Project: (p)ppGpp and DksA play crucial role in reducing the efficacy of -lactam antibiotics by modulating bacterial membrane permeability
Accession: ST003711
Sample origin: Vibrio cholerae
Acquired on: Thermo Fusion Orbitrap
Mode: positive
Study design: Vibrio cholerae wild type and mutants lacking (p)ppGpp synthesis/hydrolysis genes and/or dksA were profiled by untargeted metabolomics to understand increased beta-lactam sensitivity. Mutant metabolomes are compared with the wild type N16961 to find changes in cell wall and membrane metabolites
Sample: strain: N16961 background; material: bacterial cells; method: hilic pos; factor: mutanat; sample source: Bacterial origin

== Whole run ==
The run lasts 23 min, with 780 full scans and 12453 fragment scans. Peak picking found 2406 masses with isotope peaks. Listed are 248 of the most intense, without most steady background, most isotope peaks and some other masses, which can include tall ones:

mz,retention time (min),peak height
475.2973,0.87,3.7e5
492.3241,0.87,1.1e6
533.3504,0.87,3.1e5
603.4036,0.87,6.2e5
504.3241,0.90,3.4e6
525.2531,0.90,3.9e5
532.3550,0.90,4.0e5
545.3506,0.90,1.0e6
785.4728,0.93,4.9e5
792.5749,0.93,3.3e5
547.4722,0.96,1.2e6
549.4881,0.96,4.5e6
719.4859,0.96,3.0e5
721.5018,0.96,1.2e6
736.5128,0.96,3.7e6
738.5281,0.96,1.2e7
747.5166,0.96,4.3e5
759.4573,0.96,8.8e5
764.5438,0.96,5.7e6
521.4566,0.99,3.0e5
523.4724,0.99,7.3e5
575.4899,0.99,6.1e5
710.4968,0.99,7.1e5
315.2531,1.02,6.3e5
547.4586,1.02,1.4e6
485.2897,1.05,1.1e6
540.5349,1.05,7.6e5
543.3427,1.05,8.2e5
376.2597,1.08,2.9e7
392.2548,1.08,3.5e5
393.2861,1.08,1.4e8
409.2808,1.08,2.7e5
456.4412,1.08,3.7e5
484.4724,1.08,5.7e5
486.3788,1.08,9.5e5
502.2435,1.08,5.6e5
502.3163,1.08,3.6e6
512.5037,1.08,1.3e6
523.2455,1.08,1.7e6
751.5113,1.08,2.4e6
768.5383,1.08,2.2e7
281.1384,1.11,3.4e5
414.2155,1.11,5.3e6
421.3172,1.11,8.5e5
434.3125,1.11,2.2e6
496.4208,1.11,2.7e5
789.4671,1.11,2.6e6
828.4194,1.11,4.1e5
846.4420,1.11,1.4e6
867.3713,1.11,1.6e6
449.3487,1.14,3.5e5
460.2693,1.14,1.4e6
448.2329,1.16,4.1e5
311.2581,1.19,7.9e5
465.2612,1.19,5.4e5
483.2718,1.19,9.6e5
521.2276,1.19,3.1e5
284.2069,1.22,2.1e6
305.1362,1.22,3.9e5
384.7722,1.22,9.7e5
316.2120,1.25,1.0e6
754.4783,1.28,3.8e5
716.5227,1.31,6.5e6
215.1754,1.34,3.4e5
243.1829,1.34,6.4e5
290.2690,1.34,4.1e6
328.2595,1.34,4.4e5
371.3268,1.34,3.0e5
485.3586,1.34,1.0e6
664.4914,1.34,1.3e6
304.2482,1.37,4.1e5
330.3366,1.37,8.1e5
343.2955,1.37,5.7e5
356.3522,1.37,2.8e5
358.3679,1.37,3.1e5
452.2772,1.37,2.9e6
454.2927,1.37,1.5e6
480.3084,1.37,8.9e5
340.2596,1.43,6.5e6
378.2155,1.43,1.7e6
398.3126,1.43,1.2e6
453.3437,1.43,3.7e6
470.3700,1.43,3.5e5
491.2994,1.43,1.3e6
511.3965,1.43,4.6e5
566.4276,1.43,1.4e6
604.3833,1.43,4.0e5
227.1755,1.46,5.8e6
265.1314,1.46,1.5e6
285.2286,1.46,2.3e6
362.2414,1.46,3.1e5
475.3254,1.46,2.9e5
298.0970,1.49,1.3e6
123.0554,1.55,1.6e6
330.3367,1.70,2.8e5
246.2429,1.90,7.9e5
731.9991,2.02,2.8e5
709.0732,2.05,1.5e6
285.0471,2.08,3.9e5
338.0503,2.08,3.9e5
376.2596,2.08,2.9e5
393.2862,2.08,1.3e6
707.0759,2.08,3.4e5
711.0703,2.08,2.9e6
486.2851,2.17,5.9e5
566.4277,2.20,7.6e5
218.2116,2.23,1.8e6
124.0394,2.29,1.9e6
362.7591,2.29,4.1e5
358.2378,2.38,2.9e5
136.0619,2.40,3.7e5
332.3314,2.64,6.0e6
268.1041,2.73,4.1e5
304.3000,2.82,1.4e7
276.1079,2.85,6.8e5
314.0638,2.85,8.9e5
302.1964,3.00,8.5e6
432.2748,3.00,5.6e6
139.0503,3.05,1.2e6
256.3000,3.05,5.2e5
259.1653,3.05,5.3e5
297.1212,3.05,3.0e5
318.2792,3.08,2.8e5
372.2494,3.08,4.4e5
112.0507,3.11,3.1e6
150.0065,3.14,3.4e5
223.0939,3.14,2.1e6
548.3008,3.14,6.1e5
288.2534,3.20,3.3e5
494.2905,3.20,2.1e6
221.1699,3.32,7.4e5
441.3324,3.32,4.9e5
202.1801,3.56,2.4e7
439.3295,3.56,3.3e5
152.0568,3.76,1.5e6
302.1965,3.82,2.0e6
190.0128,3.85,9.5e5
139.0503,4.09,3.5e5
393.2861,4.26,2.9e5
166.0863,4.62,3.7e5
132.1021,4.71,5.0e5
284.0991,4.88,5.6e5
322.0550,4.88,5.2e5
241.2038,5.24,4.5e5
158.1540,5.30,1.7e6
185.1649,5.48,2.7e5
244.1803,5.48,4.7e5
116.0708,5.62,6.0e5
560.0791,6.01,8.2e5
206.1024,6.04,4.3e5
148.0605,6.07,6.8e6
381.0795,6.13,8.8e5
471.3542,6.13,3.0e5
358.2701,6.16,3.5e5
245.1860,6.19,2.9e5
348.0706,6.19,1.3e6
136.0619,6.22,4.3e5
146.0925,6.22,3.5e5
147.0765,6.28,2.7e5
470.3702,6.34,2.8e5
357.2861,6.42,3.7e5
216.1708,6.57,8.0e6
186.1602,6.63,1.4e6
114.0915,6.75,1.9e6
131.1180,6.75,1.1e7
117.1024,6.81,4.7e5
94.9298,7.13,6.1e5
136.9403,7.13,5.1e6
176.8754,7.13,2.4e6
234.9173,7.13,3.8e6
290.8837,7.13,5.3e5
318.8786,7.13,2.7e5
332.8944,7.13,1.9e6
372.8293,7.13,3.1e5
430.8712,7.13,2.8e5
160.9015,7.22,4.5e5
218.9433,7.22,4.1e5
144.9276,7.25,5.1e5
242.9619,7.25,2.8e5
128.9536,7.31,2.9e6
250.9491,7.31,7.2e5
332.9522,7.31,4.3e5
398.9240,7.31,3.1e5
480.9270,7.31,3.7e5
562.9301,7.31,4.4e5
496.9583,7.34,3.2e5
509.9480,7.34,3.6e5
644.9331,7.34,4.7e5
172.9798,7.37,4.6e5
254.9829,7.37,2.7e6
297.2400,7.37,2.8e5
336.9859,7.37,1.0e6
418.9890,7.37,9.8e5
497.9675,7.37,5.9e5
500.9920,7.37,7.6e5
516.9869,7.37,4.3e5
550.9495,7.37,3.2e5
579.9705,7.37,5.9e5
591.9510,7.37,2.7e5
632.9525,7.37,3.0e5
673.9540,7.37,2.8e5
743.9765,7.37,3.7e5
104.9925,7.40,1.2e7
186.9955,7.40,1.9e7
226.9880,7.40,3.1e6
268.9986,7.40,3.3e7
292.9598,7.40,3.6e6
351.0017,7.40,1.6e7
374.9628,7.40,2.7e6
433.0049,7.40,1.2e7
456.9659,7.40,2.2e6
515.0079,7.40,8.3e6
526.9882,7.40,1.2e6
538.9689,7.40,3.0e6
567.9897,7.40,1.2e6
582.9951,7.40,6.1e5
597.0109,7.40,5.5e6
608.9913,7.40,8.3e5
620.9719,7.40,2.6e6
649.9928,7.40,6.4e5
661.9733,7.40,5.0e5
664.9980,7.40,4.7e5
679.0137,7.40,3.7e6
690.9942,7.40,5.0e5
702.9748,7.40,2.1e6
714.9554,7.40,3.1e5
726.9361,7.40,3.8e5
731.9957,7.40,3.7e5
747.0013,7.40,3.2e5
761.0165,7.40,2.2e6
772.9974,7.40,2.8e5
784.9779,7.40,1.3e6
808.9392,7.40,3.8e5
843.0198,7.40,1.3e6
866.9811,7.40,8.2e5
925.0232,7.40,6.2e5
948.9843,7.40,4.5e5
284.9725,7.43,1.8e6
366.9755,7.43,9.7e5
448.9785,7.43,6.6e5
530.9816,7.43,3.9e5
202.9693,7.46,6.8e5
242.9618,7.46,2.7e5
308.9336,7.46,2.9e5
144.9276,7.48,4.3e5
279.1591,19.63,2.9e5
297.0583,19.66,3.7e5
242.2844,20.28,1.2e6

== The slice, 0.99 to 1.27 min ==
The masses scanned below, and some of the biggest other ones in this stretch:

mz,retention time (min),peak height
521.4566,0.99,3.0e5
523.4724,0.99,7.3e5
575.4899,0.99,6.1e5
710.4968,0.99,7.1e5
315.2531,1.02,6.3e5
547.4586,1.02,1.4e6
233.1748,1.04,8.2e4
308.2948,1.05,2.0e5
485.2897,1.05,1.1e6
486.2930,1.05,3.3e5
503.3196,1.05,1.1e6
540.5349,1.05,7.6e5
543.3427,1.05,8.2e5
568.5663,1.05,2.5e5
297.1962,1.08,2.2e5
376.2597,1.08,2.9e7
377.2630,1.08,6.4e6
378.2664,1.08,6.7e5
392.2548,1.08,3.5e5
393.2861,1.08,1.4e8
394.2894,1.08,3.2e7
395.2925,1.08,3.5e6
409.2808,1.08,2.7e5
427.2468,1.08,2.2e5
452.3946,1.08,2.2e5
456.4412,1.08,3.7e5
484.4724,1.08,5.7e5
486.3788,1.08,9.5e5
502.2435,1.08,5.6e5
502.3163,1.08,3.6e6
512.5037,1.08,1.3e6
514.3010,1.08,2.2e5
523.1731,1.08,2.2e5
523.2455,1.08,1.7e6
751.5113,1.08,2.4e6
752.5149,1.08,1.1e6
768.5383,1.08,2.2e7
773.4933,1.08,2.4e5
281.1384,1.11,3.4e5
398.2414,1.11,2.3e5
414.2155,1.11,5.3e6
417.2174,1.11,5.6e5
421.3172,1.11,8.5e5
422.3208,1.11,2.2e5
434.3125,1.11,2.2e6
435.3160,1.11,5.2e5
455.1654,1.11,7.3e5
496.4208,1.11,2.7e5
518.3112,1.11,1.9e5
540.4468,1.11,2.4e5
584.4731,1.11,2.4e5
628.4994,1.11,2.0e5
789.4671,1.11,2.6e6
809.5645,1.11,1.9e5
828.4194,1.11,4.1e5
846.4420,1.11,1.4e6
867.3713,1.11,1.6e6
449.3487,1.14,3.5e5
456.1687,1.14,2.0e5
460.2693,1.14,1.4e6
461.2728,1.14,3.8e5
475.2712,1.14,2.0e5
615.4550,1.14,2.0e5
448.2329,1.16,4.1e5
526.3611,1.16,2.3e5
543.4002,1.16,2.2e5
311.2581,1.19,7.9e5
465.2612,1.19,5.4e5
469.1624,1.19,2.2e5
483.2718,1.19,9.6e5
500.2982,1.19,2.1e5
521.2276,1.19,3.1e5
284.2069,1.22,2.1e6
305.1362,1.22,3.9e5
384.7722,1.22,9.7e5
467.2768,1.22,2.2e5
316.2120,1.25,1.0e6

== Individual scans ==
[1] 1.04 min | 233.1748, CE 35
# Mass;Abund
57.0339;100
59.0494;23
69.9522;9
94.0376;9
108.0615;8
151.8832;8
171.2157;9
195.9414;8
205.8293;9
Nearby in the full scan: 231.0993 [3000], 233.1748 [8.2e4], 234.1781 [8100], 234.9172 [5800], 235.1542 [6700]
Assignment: Best ion formula, uncertain: C12H25O4+.
Fragment ions: 57.0339 C3H5O+ | 59.0494 C3H7O+

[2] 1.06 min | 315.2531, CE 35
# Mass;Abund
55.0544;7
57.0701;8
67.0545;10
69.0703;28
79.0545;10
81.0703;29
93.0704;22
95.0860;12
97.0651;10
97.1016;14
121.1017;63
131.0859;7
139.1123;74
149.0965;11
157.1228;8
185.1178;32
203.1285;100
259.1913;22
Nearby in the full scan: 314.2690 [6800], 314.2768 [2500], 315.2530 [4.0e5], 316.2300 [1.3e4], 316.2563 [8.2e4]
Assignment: Likely formula C18H34O4 ([M+H]+, ion C18H35O4+). Likely class: Fatty Acyls.
Possible structures for C18H34O4 [M+H]+ (probability): 10-(2-ethylhexoxy)-10-oxodecanoic acid, CCCCC(CC)COC(=O)CCCCCCCCC(=O)O (0.13) | Dibutyl sebacate, CCCCOC(=O)CCCCCCCCC(=O)OCCCC (0.10) | 10-octoxy-10-oxodecanoic acid, CCCCCCCCOC(=O)CCCCCCCCC(=O)O (0.05) | not listed (0.72)
Fragment ions: 55.0544 C4H7+ | 57.0701 C4H9+ | 67.0545 C5H7+ | 69.0703 C5H9+ | 79.0545 C6H7+ | 81.0703 C6H9+ | 93.0704 C7H9+ | 95.0860 C7H11+ | 97.0651 C6H9O+ | 97.1016 C7H13+ | 121.1017 C9H13+ | 131.0859 C10H11+ | 139.1123 C9H15O+ | 149.0965 C10H13O+ | 157.1228 C9H17O2+ | 185.1178 C10H17O3+ | 203.1285 C10H19O4+ | 259.1913 C14H27O4+ (C4H8 lost)

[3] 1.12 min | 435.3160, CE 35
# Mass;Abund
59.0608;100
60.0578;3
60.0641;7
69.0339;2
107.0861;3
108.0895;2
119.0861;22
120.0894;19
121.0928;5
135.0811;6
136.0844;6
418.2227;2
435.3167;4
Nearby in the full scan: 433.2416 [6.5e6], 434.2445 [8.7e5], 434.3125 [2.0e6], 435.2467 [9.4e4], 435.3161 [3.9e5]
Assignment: No confident formula. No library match.

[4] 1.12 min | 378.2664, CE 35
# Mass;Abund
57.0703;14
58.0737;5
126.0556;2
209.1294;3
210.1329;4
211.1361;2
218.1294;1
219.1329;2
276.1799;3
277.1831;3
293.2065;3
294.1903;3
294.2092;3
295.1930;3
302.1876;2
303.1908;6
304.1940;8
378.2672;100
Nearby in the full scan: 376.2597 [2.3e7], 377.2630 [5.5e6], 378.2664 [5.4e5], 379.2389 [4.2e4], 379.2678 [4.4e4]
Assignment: Tentatively CC(C)(C)C(=O)Nc1cc(NC(=O)C(C)(C)C)cc(NC(=O)C(C)(C)C)c1 (C21H33N3O3, [M+H]+). The selected precursor is its M+2 isotope peak.

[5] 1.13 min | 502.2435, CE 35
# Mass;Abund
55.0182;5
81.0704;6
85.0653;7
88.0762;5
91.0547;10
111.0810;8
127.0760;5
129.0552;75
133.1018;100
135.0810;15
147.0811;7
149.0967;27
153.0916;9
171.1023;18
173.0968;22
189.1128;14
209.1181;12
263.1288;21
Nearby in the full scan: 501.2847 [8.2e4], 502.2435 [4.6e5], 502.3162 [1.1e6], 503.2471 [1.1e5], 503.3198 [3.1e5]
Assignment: Best ion formula, uncertain: C27H36NO8+. The spectrum may be mixed.
Possible structures for C27H32O8 [M+NH4]+ (probability): C=CC(=O)OCC(O)COc1ccc(C(C)(C)c2ccc(OCC(O)COC(=O)C=C)cc2)cc1 (0.32) | not listed (0.68)
Fragment ions: 55.0182 C3H3O+ | 81.0704 C6H9+ | 85.0653 C5H9O+ | 91.0547 C7H7+ | 111.0810 C7H11O+ | 127.0760 C7H11O2+ | 129.0552 C6H9O3+ | 133.1018 C10H13+ | 135.0810 C9H11O+ | 147.0811 C10H11O+ | 149.0967 C10H13O+ | 153.0916 C9H13O2+ | 171.1023 C9H15O3+ | 173.0968 C12H13O+ | 189.1128 C9H17O4+ | 209.1181 C12H17O3+ | 263.1288 C15H19O4+

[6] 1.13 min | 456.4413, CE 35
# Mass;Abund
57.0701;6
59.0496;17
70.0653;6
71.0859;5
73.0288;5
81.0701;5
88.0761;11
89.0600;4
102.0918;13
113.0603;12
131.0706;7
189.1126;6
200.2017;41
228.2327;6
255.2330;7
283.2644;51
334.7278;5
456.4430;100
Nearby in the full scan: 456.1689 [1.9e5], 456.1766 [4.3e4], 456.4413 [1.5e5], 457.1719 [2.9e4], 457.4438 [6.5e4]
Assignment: Best ion formula, uncertain: C28H58NO3+. The spectrum may be mixed.
Fragment ions: 57.0701 C4H9+ | 59.0496 C3H7O+ | 70.0653 C4H8N+ | 71.0859 C5H11+ | 73.0288 C3H5O2+ | 81.0701 C6H9+ | 88.0761 C4H10NO+ | 102.0918 C5H12NO+ | 113.0603 C6H9O2+ | 131.0706 C6H11O3+ | 200.2017 C12H26NO+ | 228.2327 C14H30NO+ | 255.2330 C16H31O2+ | 283.2644 C18H35O2+ | 456.4430 C28H58NO3+ precursor

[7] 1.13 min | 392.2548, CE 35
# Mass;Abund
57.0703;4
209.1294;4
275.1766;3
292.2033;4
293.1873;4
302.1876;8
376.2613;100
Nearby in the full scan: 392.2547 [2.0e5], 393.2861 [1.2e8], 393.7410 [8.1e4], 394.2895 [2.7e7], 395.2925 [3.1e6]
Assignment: Best ion formula, uncertain: C21H34N3O4+. The spectrum may be mixed.

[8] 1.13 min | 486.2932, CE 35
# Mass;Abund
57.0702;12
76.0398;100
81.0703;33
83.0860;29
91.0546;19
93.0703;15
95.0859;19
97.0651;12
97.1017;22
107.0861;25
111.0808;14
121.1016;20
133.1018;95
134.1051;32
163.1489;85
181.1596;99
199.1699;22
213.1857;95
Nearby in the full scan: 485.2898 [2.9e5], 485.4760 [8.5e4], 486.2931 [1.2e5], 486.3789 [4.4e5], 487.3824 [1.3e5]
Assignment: Best ion formula, uncertain: C29H41O6+. The selected precursor is its M+1 isotope peak. The spectrum may be mixed.

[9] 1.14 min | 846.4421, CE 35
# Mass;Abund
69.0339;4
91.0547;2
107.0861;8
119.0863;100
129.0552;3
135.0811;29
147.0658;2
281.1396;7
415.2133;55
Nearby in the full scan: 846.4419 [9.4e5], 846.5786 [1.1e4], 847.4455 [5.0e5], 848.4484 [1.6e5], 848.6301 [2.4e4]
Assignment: Best ion formula, uncertain: C48H64NO12+. Another ion of the same compound would help confirm this.
Fragment ions: 69.0339 C4H5O+ | 107.0861 C8H11+ | 119.0863 C9H11+ | 135.0811 C9H11O+ | 281.1396 C15H21O5+ | 415.2133 C24H31O6+

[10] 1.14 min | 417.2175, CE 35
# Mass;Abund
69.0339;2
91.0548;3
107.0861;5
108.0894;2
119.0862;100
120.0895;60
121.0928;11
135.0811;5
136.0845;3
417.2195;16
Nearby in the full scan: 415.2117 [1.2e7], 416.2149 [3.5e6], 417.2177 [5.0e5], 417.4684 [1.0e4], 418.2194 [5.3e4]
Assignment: Formula candidates: C26H29N2O3+, score 0.82. If right, neutral C26H28N2O3, [M+H]+. Under C26H29N2O3+: fragments: 135.0811 C9H11O+, 119.0862 C9H11+, 107.0861 C8H11+. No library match.

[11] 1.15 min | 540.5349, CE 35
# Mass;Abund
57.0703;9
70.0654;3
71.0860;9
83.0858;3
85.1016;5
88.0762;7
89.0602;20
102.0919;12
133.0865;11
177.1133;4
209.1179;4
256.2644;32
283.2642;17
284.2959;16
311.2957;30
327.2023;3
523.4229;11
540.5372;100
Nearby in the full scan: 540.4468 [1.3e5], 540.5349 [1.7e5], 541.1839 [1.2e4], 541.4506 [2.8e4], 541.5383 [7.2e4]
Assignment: Best ion formula, uncertain: C34H70NO3+. The spectrum may be mixed.
Fragment ions: 57.0703 C4H9+ | 70.0654 C4H8N+ | 71.0860 C5H11+ | 83.0858 C6H11+ | 85.1016 C6H13+ | 88.0762 C4H10NO+ | 102.0919 C5H12NO+ | 256.2644 C16H34NO+ | 283.2642 C18H35O2+ | 284.2959 C18H38NO+ | 311.2957 C20H39O2+ | 540.5372 C34H70NO3+ precursor

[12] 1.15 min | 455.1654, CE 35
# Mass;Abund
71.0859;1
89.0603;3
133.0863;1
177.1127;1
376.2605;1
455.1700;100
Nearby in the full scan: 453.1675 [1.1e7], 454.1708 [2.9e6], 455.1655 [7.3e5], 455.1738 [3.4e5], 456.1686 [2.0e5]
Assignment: Formula candidates: C20H27N2O10+, score 0.19. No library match.

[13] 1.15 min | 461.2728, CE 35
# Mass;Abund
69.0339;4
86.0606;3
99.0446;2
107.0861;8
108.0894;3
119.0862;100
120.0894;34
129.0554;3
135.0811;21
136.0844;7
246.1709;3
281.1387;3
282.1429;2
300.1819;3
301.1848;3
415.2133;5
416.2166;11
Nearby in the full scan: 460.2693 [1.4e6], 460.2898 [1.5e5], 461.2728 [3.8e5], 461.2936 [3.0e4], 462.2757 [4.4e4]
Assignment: Best ion formula, uncertain: C19H37N6O7+. This spectrum alone may not be enough to confirm it.
Fragment ions: 69.0339 C4H5O+ | 107.0861 C8H11+ | 119.0862 C9H11+ | 135.0811 C9H11O+ | 416.2166 C17H30N5O7+ (C2H7N lost)

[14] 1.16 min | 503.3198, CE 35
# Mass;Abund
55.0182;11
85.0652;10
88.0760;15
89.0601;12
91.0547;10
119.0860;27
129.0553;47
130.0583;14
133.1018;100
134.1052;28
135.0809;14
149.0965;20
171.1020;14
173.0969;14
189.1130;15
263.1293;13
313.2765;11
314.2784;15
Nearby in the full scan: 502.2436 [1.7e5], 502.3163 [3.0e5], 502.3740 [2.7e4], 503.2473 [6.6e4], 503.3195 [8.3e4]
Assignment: [M+NH4]+ of C29H40O6, probably CCCc1ccc(C2OC(C(O)CO)C3OC(c4ccc(CCC)cc4)OC(CCC)C3O2)cc1. Likely class: Benzene and substituted derivatives. The selected precursor is its M+1 isotope peak.

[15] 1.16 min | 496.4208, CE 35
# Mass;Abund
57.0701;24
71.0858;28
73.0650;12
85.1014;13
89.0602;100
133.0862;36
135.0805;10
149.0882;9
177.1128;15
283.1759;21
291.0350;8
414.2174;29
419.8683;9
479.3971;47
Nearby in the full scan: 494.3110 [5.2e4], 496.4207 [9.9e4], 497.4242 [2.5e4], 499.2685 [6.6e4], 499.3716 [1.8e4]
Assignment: Tentatively 3,6,9,12,15,18-Hexaoxadotriacontan-1-ol, CCCCCCCCCCCCCCOCCOCCOCCOCCOCCOCCO or a related isomer (C26H54O7, [M+NH4]+). Likely class: Organooxygen compounds.
Fragment ions: 57.0701 C4H9+ | 71.0858 C5H11+ | 73.0650 C4H9O+ | 85.1014 C6H13+ | 135.0805 C9H11O+ | 283.1759 C12H27O7+ | 479.3971 C26H55O7+ (NH3 lost)

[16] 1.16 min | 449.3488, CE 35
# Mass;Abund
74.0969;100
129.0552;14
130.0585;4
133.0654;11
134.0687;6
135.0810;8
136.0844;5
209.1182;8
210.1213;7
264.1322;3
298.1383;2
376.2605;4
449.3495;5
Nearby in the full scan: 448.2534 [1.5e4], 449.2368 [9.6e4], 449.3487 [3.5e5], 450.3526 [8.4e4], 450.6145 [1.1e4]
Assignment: Formula candidates: C25H45N4O3+, score 0.78. If right, neutral C25H44N4O3, [M+H]+. Under C25H45N4O3+: fragments: 209.1182 C12H17O3+, 135.0810 C9H11O+, 133.0654 C9H9O+, 129.0552 C6H9O3+, 74.0969 C4H12N+. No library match.

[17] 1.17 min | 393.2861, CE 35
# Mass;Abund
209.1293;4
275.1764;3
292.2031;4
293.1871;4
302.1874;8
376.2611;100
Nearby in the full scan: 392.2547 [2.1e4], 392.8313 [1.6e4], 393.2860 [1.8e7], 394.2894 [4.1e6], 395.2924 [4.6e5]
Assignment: Tentatively CC(C)(C)C(=O)Nc1cc(NC(=O)C(C)(C)C)cc(NC(=O)C(C)(C)C)c1 (C21H33N3O3, [M+NH4]+). Likely class: Benzene and substituted derivatives.
Possible structures for C21H33N3O3 [M+NH4]+ (probability): CC(C)(C)C(=O)Nc1cc(NC(=O)C(C)(C)C)cc(NC(=O)C(C)(C)C)c1 (0.66) | N-[3,5-bis(2-methylbutanoylamino)phenyl]-2-methylbutanamide, CCC(C)C(=O)Nc1cc(NC(=O)C(C)CC)cc(NC(=O)C(C)CC)c1 (0.05) | not listed (0.29)
Fragment ions: 209.1293 C11H17N2O2+ | 293.1871 C16H25N2O3+ | 376.2611 C21H34N3O3+ (NH3 lost)

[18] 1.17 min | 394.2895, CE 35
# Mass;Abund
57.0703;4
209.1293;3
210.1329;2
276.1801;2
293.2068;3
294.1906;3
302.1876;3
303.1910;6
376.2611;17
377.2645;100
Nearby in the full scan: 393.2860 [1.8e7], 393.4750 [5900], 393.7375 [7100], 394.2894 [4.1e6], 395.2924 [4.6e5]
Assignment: Best ion formula, uncertain: C21H37N4O3+. The selected precursor is its M+1 isotope peak.

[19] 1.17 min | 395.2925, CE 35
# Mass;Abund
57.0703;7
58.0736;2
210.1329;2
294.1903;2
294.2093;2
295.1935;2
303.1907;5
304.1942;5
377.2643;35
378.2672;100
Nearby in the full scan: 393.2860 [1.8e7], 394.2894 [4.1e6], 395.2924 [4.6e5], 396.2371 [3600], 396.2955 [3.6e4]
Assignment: Best ion formula, uncertain: C21H37N4O3+. The selected precursor is its M+2 isotope peak.

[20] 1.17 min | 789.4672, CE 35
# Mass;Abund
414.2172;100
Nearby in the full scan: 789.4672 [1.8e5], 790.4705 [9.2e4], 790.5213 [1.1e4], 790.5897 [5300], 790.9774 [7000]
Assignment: Comes out with scan 17, and together they fit one molecule, C21H33N3O3, as [M+NH4]+ there and [2M+K]+ here. That would make the ion C42H66KN6O6+.

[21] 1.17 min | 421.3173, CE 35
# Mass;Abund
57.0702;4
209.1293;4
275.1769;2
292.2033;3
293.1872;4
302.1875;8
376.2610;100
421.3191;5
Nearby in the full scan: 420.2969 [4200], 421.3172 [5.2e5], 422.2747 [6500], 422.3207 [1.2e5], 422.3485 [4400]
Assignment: Neutral losses: C2H7N to 376.2610. Formula candidates: C23H41N4O3+, score 0.81. If right, neutral C23H40N4O3, [M+H]+. Under C23H41N4O3+: assigned ions: 376.2610 C21H34N3O3+, 209.1293 C11H17N2O2+, 57.0702 C4H9+. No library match.

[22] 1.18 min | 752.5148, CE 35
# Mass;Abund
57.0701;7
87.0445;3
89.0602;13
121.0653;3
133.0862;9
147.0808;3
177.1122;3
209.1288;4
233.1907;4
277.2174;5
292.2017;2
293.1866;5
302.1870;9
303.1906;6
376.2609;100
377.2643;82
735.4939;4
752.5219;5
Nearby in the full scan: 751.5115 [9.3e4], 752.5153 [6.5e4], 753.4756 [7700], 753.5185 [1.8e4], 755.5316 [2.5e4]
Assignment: Best ion formula, uncertain: C42H67N6O6+. The selected precursor is its M+1 isotope peak.

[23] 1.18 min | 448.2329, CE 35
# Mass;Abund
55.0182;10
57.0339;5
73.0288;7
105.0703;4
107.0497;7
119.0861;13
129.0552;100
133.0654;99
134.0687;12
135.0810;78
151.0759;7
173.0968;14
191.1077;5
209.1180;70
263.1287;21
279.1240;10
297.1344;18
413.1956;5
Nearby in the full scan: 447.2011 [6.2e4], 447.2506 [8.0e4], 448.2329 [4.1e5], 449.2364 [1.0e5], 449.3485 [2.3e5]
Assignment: Likely formula C24H30O7 ([M+NH4]+, ion C24H34NO7+). Likely class: Benzene and substituted derivatives.
Possible structures for C24H30O7 [M+NH4]+ (probability): C=CC(=O)OCC(O)COc1ccc(C(C)(C)c2ccc(OCC(O)CO)cc2)cc1 (in silico) (0.20) | not listed (0.80)
Fragment ions: 55.0182 C3H3O+ | 57.0339 C3H5O+ | 73.0288 C3H5O2+ | 105.0703 C8H9+ | 107.0497 C7H7O+ | 119.0861 C9H11+ | 129.0552 C6H9O3+ | 133.0654 C9H9O+ | 135.0810 C9H11O+ | 151.0759 C9H11O2+ | 173.0968 C12H13O+ | 191.1077 C12H15O2+ | 209.1180 C12H17O3+ | 263.1287 C15H19O4+ | 279.1240 C15H19O5+ | 297.1344 C15H21O6+

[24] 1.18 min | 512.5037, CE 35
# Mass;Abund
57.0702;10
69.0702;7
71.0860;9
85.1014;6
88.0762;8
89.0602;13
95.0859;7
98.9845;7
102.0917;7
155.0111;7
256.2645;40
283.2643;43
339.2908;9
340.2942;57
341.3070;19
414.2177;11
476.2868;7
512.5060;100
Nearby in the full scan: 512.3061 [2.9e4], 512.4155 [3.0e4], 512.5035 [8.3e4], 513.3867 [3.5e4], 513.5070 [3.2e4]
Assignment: Best ion formula, uncertain: C32H66NO3+. This scan alone may not settle the call. The spectrum may be mixed.
Fragment ions: 57.0702 C4H9+ | 69.0702 C5H9+ | 71.0860 C5H11+ | 85.1014 C6H13+ | 95.0859 C7H11+ | 256.2645 C16H34NO+ | 283.2643 C18H35O2+ | 341.3070 C21H41O3+ | 512.5060 C32H66NO3+ precursor

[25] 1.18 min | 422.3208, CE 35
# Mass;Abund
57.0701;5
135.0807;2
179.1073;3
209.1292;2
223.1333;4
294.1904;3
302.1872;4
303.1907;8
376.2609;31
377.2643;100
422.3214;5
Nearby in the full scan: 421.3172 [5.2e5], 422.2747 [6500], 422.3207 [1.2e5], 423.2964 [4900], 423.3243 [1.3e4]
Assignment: Neutral losses: C2H7N to 377.2643. No confident formula. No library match.

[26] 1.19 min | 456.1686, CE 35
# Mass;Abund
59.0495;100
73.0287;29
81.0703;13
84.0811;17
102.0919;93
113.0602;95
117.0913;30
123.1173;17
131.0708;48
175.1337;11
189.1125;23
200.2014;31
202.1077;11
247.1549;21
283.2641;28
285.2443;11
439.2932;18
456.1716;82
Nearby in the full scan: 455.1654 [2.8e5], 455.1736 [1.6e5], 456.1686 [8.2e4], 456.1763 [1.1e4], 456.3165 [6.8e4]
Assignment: Formula candidates: C21H30NO8S+, score 0.53. Under C21H30NO8S+: fragments: 247.1549 C12H23O5+, 202.1077 C9H16NO4+, 189.1125 C9H17O4+, 175.1337 C9H19O3+, 131.0708 C6H11O3+, 123.1173 C9H15+, 117.0913 C6H13O2+, 113.0602 C6H9O2+, 102.0919 C5H12NO+, 84.0811 C5H10N+, 81.0703 C6H9+, 73.0287 C3H5O2+, 59.0495 C3H7O+. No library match. The spectrum may be mixed.

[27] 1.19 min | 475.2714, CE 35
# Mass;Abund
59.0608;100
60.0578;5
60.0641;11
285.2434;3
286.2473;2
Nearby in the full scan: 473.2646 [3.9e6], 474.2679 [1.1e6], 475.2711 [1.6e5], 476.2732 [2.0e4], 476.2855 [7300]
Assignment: Formula candidates: C28H35N4O3+, score 0.11. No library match.

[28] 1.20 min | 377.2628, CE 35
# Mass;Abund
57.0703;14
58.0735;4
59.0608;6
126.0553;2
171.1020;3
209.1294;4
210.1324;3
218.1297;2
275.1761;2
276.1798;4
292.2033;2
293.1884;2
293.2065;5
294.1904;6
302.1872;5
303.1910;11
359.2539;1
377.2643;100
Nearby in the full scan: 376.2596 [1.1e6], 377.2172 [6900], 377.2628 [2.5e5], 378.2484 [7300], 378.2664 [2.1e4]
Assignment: Tentatively CC(C)(C)C(=O)Nc1cc(NC(=O)C(C)(C)C)cc(NC(=O)C(C)(C)C)c1 (C21H33N3O3, [M+H]+). Likely class: Benzene and substituted derivatives. The selected precursor is its M+1 isotope peak.

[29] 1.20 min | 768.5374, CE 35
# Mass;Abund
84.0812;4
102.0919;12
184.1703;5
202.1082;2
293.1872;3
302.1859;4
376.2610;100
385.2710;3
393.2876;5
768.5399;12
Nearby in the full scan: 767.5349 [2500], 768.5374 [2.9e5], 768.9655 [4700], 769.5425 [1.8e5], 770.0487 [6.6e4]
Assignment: Comes out with scan 17, and together they fit one molecule, C21H33N3O3, as [M+NH4]+ there and [2M+NH4]+ here. The ion is then C42H70N7O6+.
Fragment ions: 84.0812 C5H10N+ | 102.0919 C5H12NO+ | 184.1703 C11H22NO+ | 376.2610 C21H34N3O3+ | 393.2876 C21H37N4O3+ | 768.5399 C42H70N7O6+ precursor

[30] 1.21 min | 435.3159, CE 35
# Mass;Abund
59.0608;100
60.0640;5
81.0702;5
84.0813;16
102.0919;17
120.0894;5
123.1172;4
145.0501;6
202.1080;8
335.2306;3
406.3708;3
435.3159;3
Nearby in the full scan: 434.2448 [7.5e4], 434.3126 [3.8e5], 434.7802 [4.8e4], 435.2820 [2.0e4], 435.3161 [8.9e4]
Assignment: Formula candidates: C24H43N4OS+, score 0.21. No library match. The spectrum may be mixed.

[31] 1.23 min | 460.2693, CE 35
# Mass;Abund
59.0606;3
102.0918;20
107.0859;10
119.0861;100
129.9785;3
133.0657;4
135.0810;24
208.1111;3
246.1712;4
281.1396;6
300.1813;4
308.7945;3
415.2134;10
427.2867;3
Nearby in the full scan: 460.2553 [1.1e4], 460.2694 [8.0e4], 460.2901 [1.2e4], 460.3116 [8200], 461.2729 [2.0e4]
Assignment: Neutral losses: C2H7N to 415.2134. Formula candidates: C26H38NO6+, score 0.89. Under C26H38NO6+: assigned product ions: 415.2134 C24H31O6+, 300.1813 C15H26NO5+, 281.1396 C15H21O5+, 246.1712 C12H24NO4+, 135.0810 C9H11O+, 119.0861 C9H11+, 107.0859 C8H11+, 102.0918 C5H12NO+. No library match.

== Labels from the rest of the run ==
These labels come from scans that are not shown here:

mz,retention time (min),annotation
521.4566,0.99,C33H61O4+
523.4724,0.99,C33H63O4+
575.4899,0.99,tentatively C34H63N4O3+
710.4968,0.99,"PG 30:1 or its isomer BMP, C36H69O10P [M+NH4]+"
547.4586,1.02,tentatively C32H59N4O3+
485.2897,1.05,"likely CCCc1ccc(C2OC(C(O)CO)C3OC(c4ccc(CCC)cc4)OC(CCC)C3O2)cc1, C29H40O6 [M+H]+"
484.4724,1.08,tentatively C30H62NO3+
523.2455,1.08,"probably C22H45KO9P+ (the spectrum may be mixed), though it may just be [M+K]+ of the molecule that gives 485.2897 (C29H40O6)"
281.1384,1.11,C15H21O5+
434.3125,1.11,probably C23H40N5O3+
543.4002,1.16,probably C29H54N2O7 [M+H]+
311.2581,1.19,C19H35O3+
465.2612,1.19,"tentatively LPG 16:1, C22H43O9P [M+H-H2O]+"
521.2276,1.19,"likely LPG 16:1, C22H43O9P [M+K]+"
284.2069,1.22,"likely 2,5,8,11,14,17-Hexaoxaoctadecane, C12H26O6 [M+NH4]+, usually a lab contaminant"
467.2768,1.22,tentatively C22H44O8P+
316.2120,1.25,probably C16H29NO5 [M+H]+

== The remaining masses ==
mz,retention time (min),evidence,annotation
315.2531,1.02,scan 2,probably C18H34O4 [M+H]+
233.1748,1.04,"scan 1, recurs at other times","tentatively C12H25O4+ (perhaps background, or a peak's tail)"
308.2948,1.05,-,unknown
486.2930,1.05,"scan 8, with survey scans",probably an isotope peak of 485.2897
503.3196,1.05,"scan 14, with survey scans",probably an isotope peak of 502.3163
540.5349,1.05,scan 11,tentatively C34H70NO3+ (the spectrum may be mixed)
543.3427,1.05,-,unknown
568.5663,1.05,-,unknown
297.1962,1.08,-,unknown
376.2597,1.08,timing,"probably [M+H]+ of the molecule that gives 393.2861 (C21H33N3O3), usually a lab contaminant"
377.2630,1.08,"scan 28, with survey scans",probably an isotope peak of 376.2597
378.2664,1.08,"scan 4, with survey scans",probably an isotope peak of 376.2597
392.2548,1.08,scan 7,tentatively C21H34N3O4+ (the spectrum may be mixed)
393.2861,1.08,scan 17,"tentatively CC(C)(C)C(=O)Nc1cc(NC(=O)C(C)(C)C)cc(NC(=O)C(C)(C)C)c1, C21H33N3O3 [M+NH4]+, usually a lab contaminant"
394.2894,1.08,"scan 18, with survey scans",probably an isotope peak of 393.2861
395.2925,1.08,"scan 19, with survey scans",probably an isotope peak of 393.2861
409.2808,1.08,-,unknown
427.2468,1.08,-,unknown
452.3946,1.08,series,"probably a PEG-type polymer or detergent, one of a series with steps of C2H4O"
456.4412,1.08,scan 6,tentatively C28H58NO3+ (the spectrum may be mixed)
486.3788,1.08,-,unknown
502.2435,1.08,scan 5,tentatively C27H36NO8+ (the spectrum may be mixed)
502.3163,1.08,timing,probably [M+NH4]+ of the molecule that gives 485.2897 (C29H40O6)
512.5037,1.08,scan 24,tentatively C32H66NO3+ (the spectrum may be mixed)
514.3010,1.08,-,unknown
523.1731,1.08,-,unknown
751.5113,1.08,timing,"probably [2M+H]+ of the molecule that gives 393.2861 (C21H33N3O3), usually a lab contaminant"
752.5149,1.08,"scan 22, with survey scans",probably an isotope peak of 751.5113
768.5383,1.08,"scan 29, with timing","probably [2M+NH4]+ of the molecule that gives 393.2861 (C21H33N3O3), usually a lab contaminant"
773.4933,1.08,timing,"probably [2M+Na]+ of the molecule that gives 393.2861 (C21H33N3O3), usually a lab contaminant"
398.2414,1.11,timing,"probably [M+Na]+ of the molecule that gives 393.2861 (C21H33N3O3), usually a lab contaminant"
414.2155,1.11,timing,"probably [M+K]+ of the molecule that gives 393.2861 (C21H33N3O3), usually a lab contaminant"
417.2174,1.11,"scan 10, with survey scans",probably an isotope peak of 415.2117
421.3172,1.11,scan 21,unknown
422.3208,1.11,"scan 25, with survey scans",probably an isotope peak of 421.3172
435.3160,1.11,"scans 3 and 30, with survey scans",probably an isotope peak of 434.3125
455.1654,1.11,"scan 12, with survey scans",probably an isotope peak of 453.1675
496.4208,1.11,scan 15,"tentatively 3,6,9,12,15,18-Hexaoxadotriacontan-1-ol or an isomer, C26H54O7 [M+NH4]+, usually a lab contaminant"
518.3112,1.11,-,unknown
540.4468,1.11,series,"probably a PEG-type polymer or detergent, one of a series with steps of C2H4O"
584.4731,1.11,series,"probably a PEG-type polymer or detergent, one of a series with steps of C2H4O"
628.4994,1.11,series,"probably a PEG-type polymer or detergent, one of a series with steps of C2H4O"
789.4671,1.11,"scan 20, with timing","probably [2M+K]+ of the molecule that gives 393.2861 (C21H33N3O3), usually a lab contaminant"
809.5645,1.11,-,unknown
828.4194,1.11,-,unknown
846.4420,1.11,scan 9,tentatively C48H64NO12+
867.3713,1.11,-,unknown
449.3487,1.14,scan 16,unknown
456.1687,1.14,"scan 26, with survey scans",probably an isotope peak of 453.1675
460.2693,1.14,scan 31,unknown
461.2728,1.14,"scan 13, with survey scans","probably an isotope peak of 460.2693, and not the ion that its scan alone suggests"
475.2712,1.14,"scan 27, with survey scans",probably an isotope peak of 473.2646
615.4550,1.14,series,"probably a PEG-type polymer or detergent, one of a series with steps of C2H4O"
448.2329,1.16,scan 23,probably C24H30O7 [M+NH4]+
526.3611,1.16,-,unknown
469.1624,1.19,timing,probably [M+K]+ of the molecule that gives 448.2329 (C24H30O7)
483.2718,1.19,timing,probably [M+H]+ of the molecule that gives 521.2276 (likely LPG 16:1)
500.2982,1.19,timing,probably [M+NH4]+ of the molecule that gives 521.2276 (likely LPG 16:1)
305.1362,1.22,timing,"probably [M+K]+ of the molecule that gives 284.2069 (likely 2,5,8,11,14,17-Hexaoxaoctadecane), usually a lab contaminant"
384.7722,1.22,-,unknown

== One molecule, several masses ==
- At 1.05 min, 2 masses probably come from one molecule, likely CCCc1ccc(C2OC(C(O)CO)C3OC(c4ccc(CCC)cc4)OC(CCC)C3O2)cc1 (C29H40O6): 485.2897 [M+H]+ and 502.3163 [M+NH4]+.
- At 1.08 min, 8 masses probably come from one molecule, tentatively CC(C)(C)C(=O)Nc1cc(NC(=O)C(C)(C)C)cc(NC(=O)C(C)(C)C)c1 (C21H33N3O3), usually a lab contaminant: 393.2861 [M+NH4]+, 376.2597 [M+H]+, 398.2414 [M+Na]+, 414.2155 [M+K]+, 751.5113 [2M+H]+, 773.4933 [2M+Na]+, 768.5383 [2M+NH4]+ and 789.4671 [2M+K]+.
- At 1.16 min, 2 masses probably come from one molecule, C24H30O7: 448.2329 [M+NH4]+ and 469.1624 [M+K]+.
- At 1.19 min, 3 masses probably come from one molecule, likely LPG 16:1 (C22H43O9P): 521.2276 [M+K]+, 483.2718 [M+H]+ and 500.2982 [M+NH4]+.
- At 1.22 min, 2 masses probably come from one molecule, likely 2,5,8,11,14,17-Hexaoxaoctadecane (C12H26O6), usually a lab contaminant: 284.2069 [M+NH4]+ and 305.1362 [M+K]+.